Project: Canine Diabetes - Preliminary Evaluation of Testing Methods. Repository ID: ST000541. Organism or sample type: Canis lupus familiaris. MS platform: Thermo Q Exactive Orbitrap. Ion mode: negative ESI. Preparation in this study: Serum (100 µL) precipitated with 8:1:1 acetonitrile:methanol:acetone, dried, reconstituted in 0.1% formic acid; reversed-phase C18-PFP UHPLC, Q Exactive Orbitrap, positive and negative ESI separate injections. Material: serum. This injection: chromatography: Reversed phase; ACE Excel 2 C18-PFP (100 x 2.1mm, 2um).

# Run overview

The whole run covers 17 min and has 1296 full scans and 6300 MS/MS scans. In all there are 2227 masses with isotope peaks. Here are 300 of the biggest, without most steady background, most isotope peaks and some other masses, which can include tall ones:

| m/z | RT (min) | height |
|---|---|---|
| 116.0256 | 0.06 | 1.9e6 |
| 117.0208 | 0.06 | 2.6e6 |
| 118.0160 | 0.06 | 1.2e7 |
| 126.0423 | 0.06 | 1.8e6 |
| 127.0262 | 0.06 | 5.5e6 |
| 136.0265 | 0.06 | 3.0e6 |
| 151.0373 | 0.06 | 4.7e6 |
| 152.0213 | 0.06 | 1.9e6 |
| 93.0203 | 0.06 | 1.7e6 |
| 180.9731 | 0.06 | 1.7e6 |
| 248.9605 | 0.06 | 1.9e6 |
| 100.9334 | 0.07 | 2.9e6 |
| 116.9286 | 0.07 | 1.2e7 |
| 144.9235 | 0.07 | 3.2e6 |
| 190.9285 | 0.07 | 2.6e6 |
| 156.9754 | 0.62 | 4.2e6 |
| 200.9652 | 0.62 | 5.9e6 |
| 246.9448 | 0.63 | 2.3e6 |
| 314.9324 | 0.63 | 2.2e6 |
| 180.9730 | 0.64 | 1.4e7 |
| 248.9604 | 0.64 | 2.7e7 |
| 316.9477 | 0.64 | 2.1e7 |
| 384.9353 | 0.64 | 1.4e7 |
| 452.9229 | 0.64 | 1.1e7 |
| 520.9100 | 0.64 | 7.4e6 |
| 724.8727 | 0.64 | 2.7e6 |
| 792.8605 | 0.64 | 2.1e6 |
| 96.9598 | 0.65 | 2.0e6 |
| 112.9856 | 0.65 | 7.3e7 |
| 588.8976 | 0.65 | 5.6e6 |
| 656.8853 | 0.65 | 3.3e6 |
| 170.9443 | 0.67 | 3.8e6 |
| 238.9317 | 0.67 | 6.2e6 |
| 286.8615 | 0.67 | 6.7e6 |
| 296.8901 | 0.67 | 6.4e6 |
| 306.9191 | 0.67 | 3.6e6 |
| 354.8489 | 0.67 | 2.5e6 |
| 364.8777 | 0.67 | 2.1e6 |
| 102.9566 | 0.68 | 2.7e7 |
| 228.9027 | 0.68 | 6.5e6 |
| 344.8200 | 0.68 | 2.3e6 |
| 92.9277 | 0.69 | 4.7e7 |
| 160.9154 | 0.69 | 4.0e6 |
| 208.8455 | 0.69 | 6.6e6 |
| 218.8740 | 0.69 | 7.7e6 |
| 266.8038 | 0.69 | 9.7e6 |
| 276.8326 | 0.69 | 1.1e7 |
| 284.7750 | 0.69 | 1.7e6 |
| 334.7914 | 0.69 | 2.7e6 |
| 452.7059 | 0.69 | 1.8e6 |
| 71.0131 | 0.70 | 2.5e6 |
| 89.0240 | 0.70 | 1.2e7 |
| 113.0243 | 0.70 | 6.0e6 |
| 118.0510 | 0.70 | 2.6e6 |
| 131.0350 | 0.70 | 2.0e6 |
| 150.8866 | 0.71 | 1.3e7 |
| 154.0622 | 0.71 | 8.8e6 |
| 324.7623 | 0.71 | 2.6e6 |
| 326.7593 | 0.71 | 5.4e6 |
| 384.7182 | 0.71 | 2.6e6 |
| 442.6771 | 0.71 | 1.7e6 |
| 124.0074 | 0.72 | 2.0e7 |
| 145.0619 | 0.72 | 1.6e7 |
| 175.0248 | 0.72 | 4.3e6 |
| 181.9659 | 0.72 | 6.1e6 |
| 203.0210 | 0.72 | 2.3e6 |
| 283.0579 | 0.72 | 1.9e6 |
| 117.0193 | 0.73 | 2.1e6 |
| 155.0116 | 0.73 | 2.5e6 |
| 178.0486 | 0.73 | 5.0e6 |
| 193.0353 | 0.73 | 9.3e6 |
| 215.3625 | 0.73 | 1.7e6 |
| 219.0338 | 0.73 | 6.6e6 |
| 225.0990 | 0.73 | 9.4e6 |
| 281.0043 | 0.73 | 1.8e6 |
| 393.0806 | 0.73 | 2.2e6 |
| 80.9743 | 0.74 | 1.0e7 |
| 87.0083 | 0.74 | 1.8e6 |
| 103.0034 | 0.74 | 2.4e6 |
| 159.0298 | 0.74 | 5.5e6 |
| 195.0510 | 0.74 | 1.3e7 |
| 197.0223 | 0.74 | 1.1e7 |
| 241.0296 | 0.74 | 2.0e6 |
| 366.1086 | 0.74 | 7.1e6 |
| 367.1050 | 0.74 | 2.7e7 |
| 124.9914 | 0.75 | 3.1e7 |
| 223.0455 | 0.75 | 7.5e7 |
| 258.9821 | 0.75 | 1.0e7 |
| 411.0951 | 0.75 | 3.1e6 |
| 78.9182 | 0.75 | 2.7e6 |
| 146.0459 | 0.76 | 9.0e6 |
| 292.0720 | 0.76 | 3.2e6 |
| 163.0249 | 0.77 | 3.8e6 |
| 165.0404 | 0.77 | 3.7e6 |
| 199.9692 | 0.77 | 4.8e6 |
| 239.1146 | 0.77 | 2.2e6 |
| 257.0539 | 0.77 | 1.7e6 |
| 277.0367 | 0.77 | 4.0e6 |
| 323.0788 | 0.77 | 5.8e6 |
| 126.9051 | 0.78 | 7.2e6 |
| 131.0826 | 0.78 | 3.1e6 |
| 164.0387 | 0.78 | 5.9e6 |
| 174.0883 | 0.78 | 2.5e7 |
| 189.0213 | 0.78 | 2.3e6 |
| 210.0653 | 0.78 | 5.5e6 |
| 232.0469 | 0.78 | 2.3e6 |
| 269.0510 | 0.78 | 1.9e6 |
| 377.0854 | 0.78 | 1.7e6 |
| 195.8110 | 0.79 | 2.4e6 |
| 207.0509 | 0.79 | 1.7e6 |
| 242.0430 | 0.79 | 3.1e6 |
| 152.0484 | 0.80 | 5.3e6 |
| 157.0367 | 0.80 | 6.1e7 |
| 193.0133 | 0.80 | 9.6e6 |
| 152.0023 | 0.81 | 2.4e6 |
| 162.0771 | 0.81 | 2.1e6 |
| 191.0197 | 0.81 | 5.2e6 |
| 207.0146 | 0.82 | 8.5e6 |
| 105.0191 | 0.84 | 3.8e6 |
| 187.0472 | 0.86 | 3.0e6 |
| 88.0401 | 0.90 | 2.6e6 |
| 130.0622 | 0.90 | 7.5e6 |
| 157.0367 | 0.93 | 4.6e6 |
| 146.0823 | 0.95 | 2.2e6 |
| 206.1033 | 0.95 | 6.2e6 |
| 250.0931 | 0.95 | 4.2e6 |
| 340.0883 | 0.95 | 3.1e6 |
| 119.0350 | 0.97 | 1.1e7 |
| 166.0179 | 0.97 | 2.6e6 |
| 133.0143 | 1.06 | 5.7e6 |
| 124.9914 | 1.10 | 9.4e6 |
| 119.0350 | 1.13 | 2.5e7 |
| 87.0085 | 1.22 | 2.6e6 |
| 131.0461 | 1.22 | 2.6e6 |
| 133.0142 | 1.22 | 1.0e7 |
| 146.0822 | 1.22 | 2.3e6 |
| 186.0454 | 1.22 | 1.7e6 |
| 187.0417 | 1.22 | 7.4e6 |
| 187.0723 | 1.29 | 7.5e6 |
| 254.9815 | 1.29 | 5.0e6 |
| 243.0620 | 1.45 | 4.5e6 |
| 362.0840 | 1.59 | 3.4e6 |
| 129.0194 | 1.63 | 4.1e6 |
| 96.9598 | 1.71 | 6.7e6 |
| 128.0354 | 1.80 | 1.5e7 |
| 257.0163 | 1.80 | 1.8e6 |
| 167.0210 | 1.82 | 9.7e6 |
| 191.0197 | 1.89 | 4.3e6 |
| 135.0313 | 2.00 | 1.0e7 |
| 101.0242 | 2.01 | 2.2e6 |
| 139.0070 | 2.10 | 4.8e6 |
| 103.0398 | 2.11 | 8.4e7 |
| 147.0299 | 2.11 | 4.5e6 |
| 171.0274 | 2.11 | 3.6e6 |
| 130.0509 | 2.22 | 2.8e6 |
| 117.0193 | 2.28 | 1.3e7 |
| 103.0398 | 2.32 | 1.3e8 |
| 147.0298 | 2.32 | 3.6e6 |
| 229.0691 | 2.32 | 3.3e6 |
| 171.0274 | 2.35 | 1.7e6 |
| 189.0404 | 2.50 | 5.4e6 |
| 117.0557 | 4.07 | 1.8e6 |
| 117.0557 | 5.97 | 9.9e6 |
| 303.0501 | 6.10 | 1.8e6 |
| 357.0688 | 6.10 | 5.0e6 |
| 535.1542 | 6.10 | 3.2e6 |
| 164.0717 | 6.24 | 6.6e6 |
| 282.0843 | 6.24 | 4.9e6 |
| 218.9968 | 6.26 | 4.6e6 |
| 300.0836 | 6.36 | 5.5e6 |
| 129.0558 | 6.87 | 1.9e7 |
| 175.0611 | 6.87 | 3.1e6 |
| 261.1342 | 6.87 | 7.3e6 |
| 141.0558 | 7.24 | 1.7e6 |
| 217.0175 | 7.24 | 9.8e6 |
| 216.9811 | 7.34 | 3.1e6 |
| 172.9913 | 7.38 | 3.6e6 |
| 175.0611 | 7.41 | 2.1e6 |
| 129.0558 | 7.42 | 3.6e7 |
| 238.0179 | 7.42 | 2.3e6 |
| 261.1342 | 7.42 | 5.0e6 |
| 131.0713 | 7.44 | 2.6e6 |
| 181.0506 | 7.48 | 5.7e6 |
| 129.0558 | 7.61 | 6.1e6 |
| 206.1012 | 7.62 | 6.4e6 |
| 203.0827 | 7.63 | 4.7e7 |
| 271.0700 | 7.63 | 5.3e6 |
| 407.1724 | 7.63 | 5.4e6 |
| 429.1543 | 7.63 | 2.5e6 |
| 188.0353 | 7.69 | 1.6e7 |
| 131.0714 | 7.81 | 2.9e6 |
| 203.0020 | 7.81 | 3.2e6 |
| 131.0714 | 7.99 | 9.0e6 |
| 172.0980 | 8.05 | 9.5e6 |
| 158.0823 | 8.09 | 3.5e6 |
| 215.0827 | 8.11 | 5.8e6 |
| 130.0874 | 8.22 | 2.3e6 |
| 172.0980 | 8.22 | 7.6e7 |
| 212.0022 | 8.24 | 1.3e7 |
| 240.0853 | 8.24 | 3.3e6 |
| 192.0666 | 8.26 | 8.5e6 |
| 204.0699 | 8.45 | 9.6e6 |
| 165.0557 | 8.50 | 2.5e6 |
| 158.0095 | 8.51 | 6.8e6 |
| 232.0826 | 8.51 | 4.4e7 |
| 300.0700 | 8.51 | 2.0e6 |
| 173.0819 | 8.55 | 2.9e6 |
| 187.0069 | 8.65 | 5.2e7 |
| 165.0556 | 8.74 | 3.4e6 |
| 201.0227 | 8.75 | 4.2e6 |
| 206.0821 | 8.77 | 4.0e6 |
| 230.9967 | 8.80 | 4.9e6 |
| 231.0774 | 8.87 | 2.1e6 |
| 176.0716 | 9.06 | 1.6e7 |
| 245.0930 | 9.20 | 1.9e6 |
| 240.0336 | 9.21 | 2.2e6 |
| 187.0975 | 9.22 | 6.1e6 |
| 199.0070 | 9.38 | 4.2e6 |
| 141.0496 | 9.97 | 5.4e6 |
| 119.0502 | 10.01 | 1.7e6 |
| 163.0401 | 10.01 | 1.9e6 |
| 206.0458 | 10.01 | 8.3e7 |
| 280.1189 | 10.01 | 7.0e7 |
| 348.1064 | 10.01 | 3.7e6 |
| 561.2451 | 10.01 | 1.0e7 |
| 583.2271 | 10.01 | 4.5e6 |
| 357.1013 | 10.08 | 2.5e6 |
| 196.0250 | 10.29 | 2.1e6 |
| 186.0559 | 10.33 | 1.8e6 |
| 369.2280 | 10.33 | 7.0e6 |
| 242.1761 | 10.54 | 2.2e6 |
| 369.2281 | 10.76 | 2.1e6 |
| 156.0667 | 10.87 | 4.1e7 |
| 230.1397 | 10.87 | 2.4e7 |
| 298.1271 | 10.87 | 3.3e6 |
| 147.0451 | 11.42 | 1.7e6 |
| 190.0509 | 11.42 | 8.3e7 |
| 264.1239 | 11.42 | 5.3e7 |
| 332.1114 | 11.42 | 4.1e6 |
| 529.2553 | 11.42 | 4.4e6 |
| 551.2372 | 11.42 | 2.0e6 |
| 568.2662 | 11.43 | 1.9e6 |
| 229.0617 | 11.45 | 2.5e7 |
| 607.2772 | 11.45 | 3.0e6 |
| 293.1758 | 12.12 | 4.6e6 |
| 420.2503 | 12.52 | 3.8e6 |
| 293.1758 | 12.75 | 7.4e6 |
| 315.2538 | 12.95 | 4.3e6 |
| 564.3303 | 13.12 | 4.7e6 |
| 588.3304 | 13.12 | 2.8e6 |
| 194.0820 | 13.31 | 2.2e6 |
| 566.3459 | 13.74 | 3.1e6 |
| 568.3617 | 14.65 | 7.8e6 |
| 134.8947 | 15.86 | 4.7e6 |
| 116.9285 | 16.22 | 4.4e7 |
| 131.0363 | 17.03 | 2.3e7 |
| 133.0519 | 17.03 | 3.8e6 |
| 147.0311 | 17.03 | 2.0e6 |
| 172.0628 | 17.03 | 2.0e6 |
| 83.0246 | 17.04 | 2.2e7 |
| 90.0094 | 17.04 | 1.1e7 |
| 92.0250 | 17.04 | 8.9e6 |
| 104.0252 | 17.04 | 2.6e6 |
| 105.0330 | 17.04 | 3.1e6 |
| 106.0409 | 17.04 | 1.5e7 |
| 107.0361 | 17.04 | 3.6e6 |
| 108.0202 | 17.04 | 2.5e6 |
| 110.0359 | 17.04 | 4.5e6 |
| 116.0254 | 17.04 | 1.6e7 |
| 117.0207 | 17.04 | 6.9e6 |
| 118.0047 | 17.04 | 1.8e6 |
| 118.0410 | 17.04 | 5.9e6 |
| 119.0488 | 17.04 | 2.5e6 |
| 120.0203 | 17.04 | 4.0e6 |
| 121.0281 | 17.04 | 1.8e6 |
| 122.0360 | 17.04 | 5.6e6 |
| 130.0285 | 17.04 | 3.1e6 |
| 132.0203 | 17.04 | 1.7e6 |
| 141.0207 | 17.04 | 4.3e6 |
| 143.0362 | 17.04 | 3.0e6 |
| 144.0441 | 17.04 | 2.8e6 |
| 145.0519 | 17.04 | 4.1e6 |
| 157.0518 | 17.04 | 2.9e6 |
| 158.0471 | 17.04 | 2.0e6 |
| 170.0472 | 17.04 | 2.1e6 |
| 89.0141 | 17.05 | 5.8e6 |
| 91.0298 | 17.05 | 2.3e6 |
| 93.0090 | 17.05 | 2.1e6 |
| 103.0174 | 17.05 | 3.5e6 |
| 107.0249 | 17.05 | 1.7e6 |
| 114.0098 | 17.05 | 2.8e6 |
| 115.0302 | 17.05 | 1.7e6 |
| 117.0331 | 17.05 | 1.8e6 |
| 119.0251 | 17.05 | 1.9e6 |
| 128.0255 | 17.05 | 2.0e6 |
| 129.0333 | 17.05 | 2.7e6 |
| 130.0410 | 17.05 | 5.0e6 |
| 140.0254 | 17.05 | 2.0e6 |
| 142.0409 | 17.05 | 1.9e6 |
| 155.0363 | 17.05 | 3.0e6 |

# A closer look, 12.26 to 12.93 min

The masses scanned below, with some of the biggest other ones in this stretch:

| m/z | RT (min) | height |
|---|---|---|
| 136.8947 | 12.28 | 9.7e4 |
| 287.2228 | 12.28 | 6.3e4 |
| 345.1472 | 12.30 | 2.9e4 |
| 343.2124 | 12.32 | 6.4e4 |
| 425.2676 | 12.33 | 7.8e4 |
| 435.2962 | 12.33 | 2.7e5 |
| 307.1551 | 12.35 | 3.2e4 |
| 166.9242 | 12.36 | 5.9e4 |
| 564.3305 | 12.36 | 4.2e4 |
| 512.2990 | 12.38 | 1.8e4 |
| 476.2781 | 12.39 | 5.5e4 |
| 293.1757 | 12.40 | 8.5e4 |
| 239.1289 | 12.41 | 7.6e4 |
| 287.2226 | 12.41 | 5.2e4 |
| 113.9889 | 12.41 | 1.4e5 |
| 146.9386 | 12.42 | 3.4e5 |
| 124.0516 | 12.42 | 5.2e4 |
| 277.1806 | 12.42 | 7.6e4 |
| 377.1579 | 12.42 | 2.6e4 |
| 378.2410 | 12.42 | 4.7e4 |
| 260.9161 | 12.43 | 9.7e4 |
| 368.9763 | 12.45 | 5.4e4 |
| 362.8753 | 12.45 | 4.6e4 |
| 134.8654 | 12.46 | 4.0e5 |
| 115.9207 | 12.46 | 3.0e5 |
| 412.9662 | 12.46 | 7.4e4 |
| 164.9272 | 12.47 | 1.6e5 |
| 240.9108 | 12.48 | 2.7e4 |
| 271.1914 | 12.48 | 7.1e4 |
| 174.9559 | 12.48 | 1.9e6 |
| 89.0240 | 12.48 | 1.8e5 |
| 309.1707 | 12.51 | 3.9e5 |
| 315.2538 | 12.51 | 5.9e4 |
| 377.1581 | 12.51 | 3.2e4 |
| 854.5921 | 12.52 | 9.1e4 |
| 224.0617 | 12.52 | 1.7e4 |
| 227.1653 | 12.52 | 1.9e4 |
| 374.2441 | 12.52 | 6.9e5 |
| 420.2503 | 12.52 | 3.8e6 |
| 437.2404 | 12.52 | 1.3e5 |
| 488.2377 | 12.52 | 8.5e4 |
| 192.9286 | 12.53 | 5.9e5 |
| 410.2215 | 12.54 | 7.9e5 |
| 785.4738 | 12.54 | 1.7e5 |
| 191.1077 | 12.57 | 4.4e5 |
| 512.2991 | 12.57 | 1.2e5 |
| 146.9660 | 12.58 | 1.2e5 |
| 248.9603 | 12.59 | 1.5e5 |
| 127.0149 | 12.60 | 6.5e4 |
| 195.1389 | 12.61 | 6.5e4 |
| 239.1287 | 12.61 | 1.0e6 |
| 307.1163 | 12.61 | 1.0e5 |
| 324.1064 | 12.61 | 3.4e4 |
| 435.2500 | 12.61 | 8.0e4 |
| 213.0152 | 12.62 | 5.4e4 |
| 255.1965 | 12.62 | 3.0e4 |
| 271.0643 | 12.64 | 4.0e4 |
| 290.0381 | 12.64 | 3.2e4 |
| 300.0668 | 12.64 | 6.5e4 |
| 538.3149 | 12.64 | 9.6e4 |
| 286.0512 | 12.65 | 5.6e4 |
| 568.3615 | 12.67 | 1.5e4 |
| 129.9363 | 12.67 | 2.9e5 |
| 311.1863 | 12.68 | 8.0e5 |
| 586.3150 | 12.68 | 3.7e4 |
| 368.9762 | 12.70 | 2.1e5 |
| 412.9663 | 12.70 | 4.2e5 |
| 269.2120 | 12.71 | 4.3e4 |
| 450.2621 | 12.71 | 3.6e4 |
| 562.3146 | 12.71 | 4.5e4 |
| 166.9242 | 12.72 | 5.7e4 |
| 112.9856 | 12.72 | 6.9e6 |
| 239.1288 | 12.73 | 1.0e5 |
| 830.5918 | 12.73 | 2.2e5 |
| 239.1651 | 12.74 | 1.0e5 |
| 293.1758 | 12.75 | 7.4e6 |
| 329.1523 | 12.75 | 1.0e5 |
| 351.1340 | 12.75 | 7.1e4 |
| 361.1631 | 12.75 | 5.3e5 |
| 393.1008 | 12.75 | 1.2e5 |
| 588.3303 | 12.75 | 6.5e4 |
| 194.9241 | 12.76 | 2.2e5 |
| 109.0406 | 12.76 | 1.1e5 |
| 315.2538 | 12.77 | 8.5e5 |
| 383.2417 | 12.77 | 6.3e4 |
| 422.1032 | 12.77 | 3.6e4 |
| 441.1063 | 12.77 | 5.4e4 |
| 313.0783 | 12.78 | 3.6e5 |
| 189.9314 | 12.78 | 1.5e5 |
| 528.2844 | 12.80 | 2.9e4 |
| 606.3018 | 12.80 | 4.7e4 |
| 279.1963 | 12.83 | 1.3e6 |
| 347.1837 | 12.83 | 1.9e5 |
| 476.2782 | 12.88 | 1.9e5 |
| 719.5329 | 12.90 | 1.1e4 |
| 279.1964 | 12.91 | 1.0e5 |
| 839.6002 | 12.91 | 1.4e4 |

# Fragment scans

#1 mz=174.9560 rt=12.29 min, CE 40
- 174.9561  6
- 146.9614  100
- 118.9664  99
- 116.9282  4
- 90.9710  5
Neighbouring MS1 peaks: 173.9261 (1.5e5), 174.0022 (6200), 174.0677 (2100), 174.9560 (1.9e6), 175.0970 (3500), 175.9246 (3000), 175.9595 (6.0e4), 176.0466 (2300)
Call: Likely calcium adduct ion: CaC3H3O6-.

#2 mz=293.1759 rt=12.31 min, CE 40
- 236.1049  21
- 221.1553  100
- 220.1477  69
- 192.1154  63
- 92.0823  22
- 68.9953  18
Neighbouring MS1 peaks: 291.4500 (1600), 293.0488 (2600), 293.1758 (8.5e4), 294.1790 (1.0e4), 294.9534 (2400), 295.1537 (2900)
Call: [M-H]- of C17H26O4; best candidate, uncertain: CC(C)(C)C1=CC(O)(CCC(=O)O)C=C(C(C)(C)C)C1=O.
Possible structures for C17H26O4 [M-H]- (probability):
CC(C)(C)C1=CC(O)(CCC(=O)O)C=C(C(C)(C)C)C1=O (0.62)
2-(3,5-ditert-butyl-4-hydroxyphenoxy)propanoic acid, CC(Oc1cc(C(C)(C)C)c(O)c(C(C)(C)C)c1)C(=O)O (0.08)
3-(3,5-ditert-butyl-4-hydroxyphenoxy)propanoic acid, CC(C)(C)c1cc(OCCC(=O)O)cc(C(C)(C)C)c1O (0.03)
other (0.27)
Fragment ions:
236.1049: C13H16O4-•
221.1553: C14H21O2-
220.1477: C14H20O2-•
192.1154: C12H16O2-•

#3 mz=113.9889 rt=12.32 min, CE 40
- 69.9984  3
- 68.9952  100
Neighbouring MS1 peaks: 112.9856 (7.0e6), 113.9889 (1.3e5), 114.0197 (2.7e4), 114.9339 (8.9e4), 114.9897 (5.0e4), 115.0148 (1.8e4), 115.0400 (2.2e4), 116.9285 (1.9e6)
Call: Likely Trifluoroacetic acid, O=C(O)C(F)(F)F (C2HF3O2, [M-H]-). What was isolated is the M+1 isotope of that ion.

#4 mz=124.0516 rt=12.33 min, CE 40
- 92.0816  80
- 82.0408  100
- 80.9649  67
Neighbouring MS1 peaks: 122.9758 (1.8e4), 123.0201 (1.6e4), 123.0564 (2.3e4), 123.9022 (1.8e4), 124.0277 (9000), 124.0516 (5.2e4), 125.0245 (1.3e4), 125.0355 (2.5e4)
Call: Likely formula C5H7N3O ([M-H]-, ion C5H6N3O-).

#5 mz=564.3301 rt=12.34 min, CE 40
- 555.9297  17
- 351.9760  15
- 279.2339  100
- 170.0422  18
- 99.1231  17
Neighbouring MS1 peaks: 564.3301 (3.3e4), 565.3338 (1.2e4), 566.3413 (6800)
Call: Tentatively the lipid LPC 18:2 (C26H50NO7P, [M+HCOO]-).
Fragment ions:
279.2339: C18H31O2-

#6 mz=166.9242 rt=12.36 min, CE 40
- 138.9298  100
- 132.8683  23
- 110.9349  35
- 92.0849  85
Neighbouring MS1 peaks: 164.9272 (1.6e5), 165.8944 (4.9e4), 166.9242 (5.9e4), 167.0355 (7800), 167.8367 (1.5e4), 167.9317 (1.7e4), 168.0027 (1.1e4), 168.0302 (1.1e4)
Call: Likely inorganic or metal-containing ion. A better scan would help confirm this.

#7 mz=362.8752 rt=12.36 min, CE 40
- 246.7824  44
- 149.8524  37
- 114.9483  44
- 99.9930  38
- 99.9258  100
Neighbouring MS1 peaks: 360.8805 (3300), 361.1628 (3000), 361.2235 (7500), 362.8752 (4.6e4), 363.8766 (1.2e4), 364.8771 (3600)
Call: Likely inorganic or metal-containing ion.

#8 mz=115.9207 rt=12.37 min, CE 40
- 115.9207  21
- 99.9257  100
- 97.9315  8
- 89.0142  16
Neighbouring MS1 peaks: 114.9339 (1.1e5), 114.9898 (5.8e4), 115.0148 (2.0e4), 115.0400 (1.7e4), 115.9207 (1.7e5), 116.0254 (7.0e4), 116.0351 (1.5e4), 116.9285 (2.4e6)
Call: Likely inorganic or metal-containing ion.

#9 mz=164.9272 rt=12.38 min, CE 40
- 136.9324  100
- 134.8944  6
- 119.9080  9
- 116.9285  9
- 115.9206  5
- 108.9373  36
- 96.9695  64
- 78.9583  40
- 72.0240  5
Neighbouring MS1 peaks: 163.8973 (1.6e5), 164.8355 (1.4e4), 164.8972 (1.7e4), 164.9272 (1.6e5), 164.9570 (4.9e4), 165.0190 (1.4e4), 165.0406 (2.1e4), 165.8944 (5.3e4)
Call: Likely inorganic or metal-containing ion.

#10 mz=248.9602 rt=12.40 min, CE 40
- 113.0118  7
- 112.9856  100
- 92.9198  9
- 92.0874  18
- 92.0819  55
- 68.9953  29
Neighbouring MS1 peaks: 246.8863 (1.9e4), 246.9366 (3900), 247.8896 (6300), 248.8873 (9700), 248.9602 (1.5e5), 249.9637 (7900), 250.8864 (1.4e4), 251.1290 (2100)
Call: The ion is C10H2O6P-. May be an in-source fragment. Some main peaks are unassigned, so the spectrum may be mixed.

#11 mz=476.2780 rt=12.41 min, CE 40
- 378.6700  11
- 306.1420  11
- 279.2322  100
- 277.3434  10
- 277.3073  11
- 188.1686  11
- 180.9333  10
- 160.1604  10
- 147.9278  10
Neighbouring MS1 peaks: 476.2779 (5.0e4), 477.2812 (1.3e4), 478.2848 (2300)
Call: Likely the lipid LPE 18:2 (C23H44NO7P, [M-H]-).
Fragment ions:
279.2322: C18H31O2-

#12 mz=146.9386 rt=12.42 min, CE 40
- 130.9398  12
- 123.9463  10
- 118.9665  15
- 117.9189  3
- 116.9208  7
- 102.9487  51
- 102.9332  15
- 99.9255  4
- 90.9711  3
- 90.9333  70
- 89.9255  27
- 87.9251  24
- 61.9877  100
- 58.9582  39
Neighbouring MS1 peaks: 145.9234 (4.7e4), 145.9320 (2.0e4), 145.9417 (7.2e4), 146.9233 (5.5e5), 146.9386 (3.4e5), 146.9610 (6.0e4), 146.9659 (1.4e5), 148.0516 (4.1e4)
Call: Likely inorganic or metal-containing ion. The spectrum may be mixed.

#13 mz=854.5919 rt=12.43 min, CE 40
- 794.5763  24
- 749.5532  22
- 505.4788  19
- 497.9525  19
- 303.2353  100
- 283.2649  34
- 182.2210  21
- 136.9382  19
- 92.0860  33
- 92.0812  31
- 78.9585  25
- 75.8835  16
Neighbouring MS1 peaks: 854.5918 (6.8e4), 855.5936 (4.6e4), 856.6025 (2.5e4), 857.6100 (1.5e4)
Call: The ion is C47H85NO10P-.

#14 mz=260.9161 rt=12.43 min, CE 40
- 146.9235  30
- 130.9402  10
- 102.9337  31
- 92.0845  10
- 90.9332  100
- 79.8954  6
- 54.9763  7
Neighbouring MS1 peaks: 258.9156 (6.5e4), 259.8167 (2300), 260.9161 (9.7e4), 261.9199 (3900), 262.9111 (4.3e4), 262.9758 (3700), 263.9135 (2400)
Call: Likely inorganic or metal-containing ion.

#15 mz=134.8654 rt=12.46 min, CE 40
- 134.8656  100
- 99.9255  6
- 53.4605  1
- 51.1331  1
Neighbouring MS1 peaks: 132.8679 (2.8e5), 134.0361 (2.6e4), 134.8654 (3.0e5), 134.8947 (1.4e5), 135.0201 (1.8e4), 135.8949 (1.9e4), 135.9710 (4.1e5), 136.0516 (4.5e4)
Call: Likely inorganic or metal-containing ion. A better scan would help confirm this.

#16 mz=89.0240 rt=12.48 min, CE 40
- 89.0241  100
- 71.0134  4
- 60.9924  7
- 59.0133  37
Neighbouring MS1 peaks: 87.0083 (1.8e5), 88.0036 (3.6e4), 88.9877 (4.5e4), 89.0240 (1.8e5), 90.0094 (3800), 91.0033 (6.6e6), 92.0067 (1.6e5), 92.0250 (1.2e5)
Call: Likely formula C3H6O3 ([M-H]-, ion C3H5O3-).
Possible structures for C3H6O3 [M-H]- (probability):
3-hydroxypropionic acid, O=C(O)CCO (0.25)
Dihydroxyacetone, O=C(CO)CO (0.14)
oxetane-2,2-diol, OC1(O)CCO1 (0.03)
other (0.58)
Fragment ions:
89.0241: C3H5O3- (precursor)
71.0134: C3H3O2-
60.9924: CHO3-
59.0133: C2H3O2-

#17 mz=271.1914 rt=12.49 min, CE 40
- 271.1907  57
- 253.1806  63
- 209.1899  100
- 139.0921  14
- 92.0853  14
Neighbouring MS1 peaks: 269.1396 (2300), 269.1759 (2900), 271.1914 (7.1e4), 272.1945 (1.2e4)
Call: The ion is C15H27O4-. A better scan would help confirm this.

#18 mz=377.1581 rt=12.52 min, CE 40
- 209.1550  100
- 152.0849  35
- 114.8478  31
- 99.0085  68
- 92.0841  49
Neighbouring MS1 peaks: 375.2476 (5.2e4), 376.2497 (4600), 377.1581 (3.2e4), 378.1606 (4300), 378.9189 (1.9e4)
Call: Tentative composition C18H26NaO7-. This ion alone may not settle the call.
Fragment ions:
209.1550: C13H21O2-
152.0849: C9H12O2-•
99.0085: C4H3O3-

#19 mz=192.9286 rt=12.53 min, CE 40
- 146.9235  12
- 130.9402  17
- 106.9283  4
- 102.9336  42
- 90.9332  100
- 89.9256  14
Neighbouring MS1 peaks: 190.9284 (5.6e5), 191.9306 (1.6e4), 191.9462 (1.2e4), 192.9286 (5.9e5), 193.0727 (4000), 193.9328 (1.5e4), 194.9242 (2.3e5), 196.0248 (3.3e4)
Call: Likely inorganic or metal-containing ion.

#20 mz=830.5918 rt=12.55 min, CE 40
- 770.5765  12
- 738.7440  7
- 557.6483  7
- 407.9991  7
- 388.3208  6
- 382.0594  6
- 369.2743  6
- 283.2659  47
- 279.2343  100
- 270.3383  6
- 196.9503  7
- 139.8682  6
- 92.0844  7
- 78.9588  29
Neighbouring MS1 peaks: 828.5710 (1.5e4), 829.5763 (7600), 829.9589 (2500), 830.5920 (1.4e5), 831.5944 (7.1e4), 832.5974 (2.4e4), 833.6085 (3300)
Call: The ion is C45H85NO10P-. A better scan would help confirm this.

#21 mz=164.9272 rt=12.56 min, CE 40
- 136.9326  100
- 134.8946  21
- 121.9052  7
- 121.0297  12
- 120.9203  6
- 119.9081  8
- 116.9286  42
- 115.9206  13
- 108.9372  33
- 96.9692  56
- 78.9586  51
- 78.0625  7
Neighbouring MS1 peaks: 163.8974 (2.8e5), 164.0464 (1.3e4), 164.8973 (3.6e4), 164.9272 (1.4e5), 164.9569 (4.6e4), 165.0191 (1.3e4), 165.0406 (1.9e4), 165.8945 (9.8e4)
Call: Likely inorganic or metal-containing ion.

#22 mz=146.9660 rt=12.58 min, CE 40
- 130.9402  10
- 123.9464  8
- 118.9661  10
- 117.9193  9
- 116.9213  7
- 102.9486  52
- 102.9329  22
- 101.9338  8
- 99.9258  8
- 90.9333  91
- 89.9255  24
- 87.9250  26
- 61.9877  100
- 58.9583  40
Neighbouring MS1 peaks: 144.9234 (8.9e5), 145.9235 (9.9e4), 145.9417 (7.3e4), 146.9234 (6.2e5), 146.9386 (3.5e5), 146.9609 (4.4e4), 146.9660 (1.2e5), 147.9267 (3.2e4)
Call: Likely inorganic or metal-containing ion. The spectrum may be mixed.

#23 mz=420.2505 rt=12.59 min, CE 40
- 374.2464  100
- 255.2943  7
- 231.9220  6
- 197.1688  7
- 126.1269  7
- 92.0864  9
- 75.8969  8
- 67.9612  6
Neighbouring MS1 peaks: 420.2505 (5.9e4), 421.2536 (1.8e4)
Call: Tentative composition C22H34N3O5-.

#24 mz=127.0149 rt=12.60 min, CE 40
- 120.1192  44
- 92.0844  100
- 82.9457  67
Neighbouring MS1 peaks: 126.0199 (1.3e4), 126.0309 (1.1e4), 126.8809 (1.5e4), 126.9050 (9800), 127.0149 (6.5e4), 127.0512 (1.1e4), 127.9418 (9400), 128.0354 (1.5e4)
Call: Tentative composition C4H3N2O3-. Some main peaks are unassigned, so the spectrum may be mixed.

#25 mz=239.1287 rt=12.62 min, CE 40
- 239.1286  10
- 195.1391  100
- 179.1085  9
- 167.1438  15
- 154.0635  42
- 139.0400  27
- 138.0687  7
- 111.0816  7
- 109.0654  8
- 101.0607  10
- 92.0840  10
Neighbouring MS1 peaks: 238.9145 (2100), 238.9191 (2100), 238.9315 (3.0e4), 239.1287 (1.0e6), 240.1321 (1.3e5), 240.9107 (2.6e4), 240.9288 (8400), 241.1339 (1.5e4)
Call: Likely formula C13H20O4 ([M-H]-, ion C13H19O4-).
Possible structures for C13H20O4 [M-H]- (probability):
CC(C)CC(=O)C1=C(O)C(CC(C)C)OC1=O (0.07)
CC(C)(C)C(=O)C1(O)OC(=O)C=C1C(C)(C)C (in silico) (0.07)
other (0.86)
Fragment ions:
239.1286: C13H19O4- (precursor)
195.1391: C12H19O2-
179.1085: C11H15O2-
167.1438: C11H19O-
154.0635: C8H10O3-•
139.0400: C7H7O3-
111.0816: C7H11O-
109.0654: C7H9O-
101.0607: C5H9O2-

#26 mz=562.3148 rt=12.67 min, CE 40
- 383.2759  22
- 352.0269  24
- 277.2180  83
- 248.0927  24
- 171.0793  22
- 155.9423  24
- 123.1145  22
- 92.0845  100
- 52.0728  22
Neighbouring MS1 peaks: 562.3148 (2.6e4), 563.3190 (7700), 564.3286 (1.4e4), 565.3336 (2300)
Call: Tentative composition C27H49NO9P-. Some main peaks are unassigned, so the spectrum may be mixed.

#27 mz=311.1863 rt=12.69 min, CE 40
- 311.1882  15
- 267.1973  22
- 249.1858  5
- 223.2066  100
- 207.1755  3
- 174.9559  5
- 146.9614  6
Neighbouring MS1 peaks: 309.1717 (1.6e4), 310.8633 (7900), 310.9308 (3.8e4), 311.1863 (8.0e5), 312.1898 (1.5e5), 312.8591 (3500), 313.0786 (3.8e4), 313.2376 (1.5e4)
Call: Likely formula C17H28O5 ([M-H]-, ion C17H27O5-).
Possible structures for C17H28O5 [M-H]- (probability):
11-(2-hydroxy-3,4-dimethyl-5-oxofuran-2-yl)undecanoic acid, CC1=C(C)C(O)(CCCCCCCCCCC(=O)O)OC1=O (0.30)
COC(C)(C)CCCC(C)CC=C(C(=O)O)C(C)=CC(=O)O (0.07)
other (0.63)
Fragment ions:
311.1882: C17H27O5- (precursor)
267.1973: C16H27O3-
249.1858: C16H25O2-
223.2066: C15H27O-

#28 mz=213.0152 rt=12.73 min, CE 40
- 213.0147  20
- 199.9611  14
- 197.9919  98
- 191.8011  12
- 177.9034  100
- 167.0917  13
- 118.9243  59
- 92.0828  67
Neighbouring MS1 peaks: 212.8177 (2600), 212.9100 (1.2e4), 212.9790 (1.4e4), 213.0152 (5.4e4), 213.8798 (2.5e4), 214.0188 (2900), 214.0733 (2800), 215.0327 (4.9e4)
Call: Tentative composition C7H5N2O6-. A better scan would help confirm this. Some main peaks are unassigned, so the spectrum may be mixed.

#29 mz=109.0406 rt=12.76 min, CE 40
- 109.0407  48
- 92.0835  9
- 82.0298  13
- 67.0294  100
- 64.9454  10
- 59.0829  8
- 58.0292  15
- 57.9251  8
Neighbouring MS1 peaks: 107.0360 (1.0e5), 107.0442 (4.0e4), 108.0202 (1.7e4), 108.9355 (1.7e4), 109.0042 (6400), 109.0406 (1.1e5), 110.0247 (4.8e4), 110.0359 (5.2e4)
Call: Likely formula C5H6N2O ([M-H]-, ion C5H5N2O-). A better scan would help confirm this.
Fragment ions:
109.0407: C5H5N2O- (precursor)
82.0298: C4H4NO-
67.0294: C3H3N2-

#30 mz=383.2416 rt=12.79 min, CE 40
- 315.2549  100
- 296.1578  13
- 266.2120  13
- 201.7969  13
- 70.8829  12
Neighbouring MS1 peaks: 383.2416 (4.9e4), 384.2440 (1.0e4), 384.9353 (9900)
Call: Likely 9,10-Dihydroxystearic acid, CCCCCCCCC(O)C(O)CCCCCCCC(=O)O or a close isomer (C18H36O4, [M-H+HCOONa]-). This ion alone may not settle the call.
Fragment ions:
315.2549: C18H35O4-

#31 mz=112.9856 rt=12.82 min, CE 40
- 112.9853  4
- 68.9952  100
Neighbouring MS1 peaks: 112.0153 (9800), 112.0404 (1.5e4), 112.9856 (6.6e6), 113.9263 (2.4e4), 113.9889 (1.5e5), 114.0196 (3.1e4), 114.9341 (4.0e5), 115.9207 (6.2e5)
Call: Likely Trifluoroacetic acid, O=C(O)C(F)(F)F (C2HF3O2, [M-H]-).
Possible structures for C2HF3O2 [M-H]- (probability):
Trifluoroacetic acid, O=C(O)C(F)(F)F (0.81)
other (0.19)
Fragment ions:
112.9853: C2F3O2- (precursor)
68.9952: CF3-

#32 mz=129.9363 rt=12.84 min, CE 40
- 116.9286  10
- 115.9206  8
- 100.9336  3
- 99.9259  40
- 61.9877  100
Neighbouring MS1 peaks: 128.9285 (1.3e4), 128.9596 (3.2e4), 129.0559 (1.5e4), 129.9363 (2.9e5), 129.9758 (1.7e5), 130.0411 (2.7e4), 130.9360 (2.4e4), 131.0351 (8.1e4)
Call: Likely inorganic or metal-containing ion.

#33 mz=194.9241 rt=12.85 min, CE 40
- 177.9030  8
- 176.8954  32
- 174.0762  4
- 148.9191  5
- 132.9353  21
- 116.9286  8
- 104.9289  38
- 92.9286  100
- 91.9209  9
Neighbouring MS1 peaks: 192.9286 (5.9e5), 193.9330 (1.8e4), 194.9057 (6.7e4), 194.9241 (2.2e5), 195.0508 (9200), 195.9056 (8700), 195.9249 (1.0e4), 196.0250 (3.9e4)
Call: Likely inorganic or metal-containing ion.

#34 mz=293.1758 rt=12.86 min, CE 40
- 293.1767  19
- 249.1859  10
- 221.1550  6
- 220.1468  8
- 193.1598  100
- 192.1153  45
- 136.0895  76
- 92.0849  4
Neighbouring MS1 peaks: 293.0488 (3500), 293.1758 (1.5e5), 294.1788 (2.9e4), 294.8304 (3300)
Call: The ion is C17H25O4-.
Fragment ions:
293.1767: C17H25O4- (precursor)
249.1859: C16H25O2-
221.1550: C14H21O2-
193.1598: C13H21O-
192.1153: C12H16O2-•
136.0895: C9H12O-•

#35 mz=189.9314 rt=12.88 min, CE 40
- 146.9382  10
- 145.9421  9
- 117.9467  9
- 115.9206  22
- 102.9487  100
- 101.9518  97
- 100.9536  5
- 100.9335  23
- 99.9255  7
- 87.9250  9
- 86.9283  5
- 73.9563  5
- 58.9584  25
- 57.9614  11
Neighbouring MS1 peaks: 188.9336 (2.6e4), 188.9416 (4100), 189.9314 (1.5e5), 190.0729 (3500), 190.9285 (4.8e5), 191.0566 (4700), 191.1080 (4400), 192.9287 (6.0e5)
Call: Likely inorganic or metal-containing ion.

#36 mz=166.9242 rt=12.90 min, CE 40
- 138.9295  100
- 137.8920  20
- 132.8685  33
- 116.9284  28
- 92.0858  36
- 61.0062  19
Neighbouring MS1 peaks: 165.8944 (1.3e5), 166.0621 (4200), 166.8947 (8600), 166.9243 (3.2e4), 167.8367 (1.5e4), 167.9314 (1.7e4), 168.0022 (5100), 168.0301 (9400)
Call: Likely inorganic or metal-containing ion.

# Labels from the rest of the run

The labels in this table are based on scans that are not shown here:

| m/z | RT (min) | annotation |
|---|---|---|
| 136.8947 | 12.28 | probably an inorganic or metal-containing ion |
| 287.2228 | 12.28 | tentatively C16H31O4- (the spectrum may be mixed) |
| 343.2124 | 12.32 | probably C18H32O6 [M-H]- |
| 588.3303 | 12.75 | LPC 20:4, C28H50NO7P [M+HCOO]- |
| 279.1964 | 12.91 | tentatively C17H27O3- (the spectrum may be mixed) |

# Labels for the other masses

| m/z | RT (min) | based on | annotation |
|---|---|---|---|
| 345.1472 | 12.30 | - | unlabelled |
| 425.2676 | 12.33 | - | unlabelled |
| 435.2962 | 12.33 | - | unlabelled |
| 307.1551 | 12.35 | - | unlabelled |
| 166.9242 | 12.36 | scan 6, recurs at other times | probably an inorganic or metal-containing ion (perhaps background, or a peak's tail) |
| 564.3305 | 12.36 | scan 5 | tentatively LPC 18:2, C26H50NO7P [M+HCOO]- |
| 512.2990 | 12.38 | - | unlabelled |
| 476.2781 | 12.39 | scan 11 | likely LPE 18:2, C23H44NO7P [M-H]- |
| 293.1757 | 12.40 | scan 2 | tentatively CC(C)(C)C1=CC(O)(CCC(=O)O)C=C(C(C)(C)C)C1=O, C17H26O4 [M-H]-, usually a lab contaminant |
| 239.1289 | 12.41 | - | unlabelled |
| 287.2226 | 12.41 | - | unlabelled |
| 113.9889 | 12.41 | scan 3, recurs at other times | perhaps an isotope peak of C2F3O2- (perhaps background, or a peak's tail) |
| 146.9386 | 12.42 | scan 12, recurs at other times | probably an inorganic or metal-containing ion (perhaps background, or a peak's tail) |
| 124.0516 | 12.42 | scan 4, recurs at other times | probably C5H7N3O [M-H]- (perhaps background, or a peak's tail) |
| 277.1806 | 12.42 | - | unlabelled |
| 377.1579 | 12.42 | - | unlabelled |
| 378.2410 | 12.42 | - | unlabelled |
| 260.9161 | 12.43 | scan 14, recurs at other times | probably an inorganic or metal-containing ion (perhaps background, or a peak's tail) |
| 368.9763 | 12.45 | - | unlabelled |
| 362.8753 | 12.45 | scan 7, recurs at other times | probably an inorganic or metal-containing ion (perhaps background, or a peak's tail) |
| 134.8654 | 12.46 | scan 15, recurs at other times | probably an inorganic or metal-containing ion (perhaps background, or a peak's tail) |
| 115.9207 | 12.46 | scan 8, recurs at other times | probably an inorganic or metal-containing ion (perhaps background, or a peak's tail) |
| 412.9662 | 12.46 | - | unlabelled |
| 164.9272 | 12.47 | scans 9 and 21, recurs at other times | probably an inorganic or metal-containing ion (perhaps background, or a peak's tail) |
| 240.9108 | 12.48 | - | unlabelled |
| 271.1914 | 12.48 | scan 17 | probably C15H27O4- |
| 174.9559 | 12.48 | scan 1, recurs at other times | probably a calcium adduct ion (perhaps background, or a peak's tail) |
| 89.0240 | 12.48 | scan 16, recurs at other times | probably C3H6O3 [M-H]- (perhaps background, or a peak's tail) |
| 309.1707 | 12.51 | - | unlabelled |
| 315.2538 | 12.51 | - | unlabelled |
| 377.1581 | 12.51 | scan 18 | tentatively C18H26NaO7- |
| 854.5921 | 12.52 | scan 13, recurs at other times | probably C47H85NO10P- (perhaps background, or a peak's tail) |
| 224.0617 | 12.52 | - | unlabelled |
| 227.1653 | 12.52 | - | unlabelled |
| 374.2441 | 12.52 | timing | probably [M-H]- of the molecule that gives 420.2503 (tentatively C21H33N3O3) |
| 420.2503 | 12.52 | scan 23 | tentatively C22H34N3O5-, which with 374.2441, 410.2215, 437.2404 and 488.2377 fits [M+HCOO]- of C21H33N3O3 |
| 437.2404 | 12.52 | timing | probably [M+NO3]- of the molecule that gives 420.2503 (tentatively C21H33N3O3) |
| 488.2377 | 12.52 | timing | probably [M+HCOO+HCOONa]- of the molecule that gives 420.2503 (tentatively C21H33N3O3) |
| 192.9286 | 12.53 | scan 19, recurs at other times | probably an inorganic or metal-containing ion (perhaps background, or a peak's tail) |
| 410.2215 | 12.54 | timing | probably [M+Cl]- of the molecule that gives 420.2503 (tentatively C21H33N3O3) |
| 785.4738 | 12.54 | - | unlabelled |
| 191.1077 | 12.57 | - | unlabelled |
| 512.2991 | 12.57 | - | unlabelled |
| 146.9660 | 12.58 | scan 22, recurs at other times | probably an inorganic or metal-containing ion (perhaps background, or a peak's tail) |
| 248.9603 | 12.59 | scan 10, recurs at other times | probably C10H2O6P- (the spectrum may be mixed) (perhaps background, or a peak's tail) |
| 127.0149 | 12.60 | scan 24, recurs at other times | tentatively C4H3N2O3- (the spectrum may be mixed) (perhaps background, or a peak's tail) |
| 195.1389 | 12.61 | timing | probably an in-source fragment of the molecule that gives 239.1287 (C13H20O4) |
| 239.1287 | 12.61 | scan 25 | probably C13H20O4 [M-H]- |
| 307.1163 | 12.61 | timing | probably [M-H+HCOONa]- of the molecule that gives 239.1287 (C13H20O4) |
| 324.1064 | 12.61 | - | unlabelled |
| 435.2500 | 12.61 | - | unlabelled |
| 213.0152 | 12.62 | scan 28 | tentatively C7H5N2O6- (the spectrum may be mixed) |
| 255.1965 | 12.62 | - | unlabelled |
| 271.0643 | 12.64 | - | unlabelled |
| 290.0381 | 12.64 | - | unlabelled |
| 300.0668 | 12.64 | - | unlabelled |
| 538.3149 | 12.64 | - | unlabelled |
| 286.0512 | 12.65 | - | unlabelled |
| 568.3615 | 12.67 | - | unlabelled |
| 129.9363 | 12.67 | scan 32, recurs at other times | probably an inorganic or metal-containing ion (perhaps background, or a peak's tail) |
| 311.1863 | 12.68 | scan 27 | probably C17H28O5 [M-H]- |
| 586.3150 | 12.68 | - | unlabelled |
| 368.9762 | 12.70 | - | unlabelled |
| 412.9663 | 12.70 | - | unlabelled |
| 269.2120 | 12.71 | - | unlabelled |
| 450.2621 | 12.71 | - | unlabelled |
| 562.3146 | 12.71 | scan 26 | tentatively C27H49NO9P- (the spectrum may be mixed) |
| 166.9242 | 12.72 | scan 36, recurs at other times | probably an inorganic or metal-containing ion (perhaps background, or a peak's tail) |
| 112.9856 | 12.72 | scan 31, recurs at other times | likely Trifluoroacetic acid, C2HF3O2 [M-H]-, usually a lab contaminant (perhaps background, or a peak's tail) |
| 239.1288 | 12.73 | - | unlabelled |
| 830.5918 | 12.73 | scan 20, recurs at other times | probably C45H85NO10P- (perhaps background, or a peak's tail) |
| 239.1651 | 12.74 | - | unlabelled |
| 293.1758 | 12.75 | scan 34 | C17H25O4-, which with 329.1523 and 361.1631 fits [M-H]- of C17H26O4 |
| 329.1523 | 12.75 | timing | probably [M+Cl]- of the molecule that gives 293.1758 (C17H26O4) |
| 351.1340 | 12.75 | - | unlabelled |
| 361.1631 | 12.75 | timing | probably [M-H+HCOONa]- of the molecule that gives 293.1758 (C17H26O4) |
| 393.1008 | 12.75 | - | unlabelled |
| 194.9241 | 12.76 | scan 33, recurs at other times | probably an inorganic or metal-containing ion (perhaps background, or a peak's tail) |
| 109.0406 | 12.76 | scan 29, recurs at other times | probably C5H6N2O [M-H]- (perhaps background, or a peak's tail) |
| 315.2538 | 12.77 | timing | probably [M-H]- of the molecule that gives 383.2417 (likely 9,10-Dihydroxystearic acid or an isomer) |
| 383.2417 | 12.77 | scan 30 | likely 9,10-Dihydroxystearic acid or an isomer, C18H36O4 [M-H+HCOONa]- |
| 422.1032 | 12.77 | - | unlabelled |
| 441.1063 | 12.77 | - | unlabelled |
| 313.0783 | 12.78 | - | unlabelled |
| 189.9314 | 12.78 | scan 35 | probably an inorganic or metal-containing ion |
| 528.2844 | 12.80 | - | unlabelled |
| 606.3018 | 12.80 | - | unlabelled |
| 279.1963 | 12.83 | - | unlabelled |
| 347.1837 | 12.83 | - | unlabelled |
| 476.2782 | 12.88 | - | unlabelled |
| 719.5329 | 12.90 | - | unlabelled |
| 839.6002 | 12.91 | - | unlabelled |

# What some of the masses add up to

- At 12.52 min, 5 masses probably come from one molecule, C21H33N3O3: 420.2503 [M+HCOO]-, 374.2441 [M-H]-, 410.2215 [M+Cl]-, 437.2404 [M+NO3]- and 488.2377 [M+HCOO+HCOONa]-.
- At 12.61 min, 3 masses probably come from one molecule, C13H20O4: 239.1287 [M-H]-, 307.1163 [M-H+HCOONa]- and 195.1389 fragment.
- At 12.75 min, 3 masses probably come from one molecule, C17H26O4: 293.1758 [M-H]-, 329.1523 [M+Cl]- and 361.1631 [M-H+HCOONa]-.
- At 12.77 min, 2 masses probably come from one molecule, likely 9,10-Dihydroxystearic acid or an isomer (C18H36O4): 383.2417 [M-H+HCOONa]- and 315.2538 [M-H]-.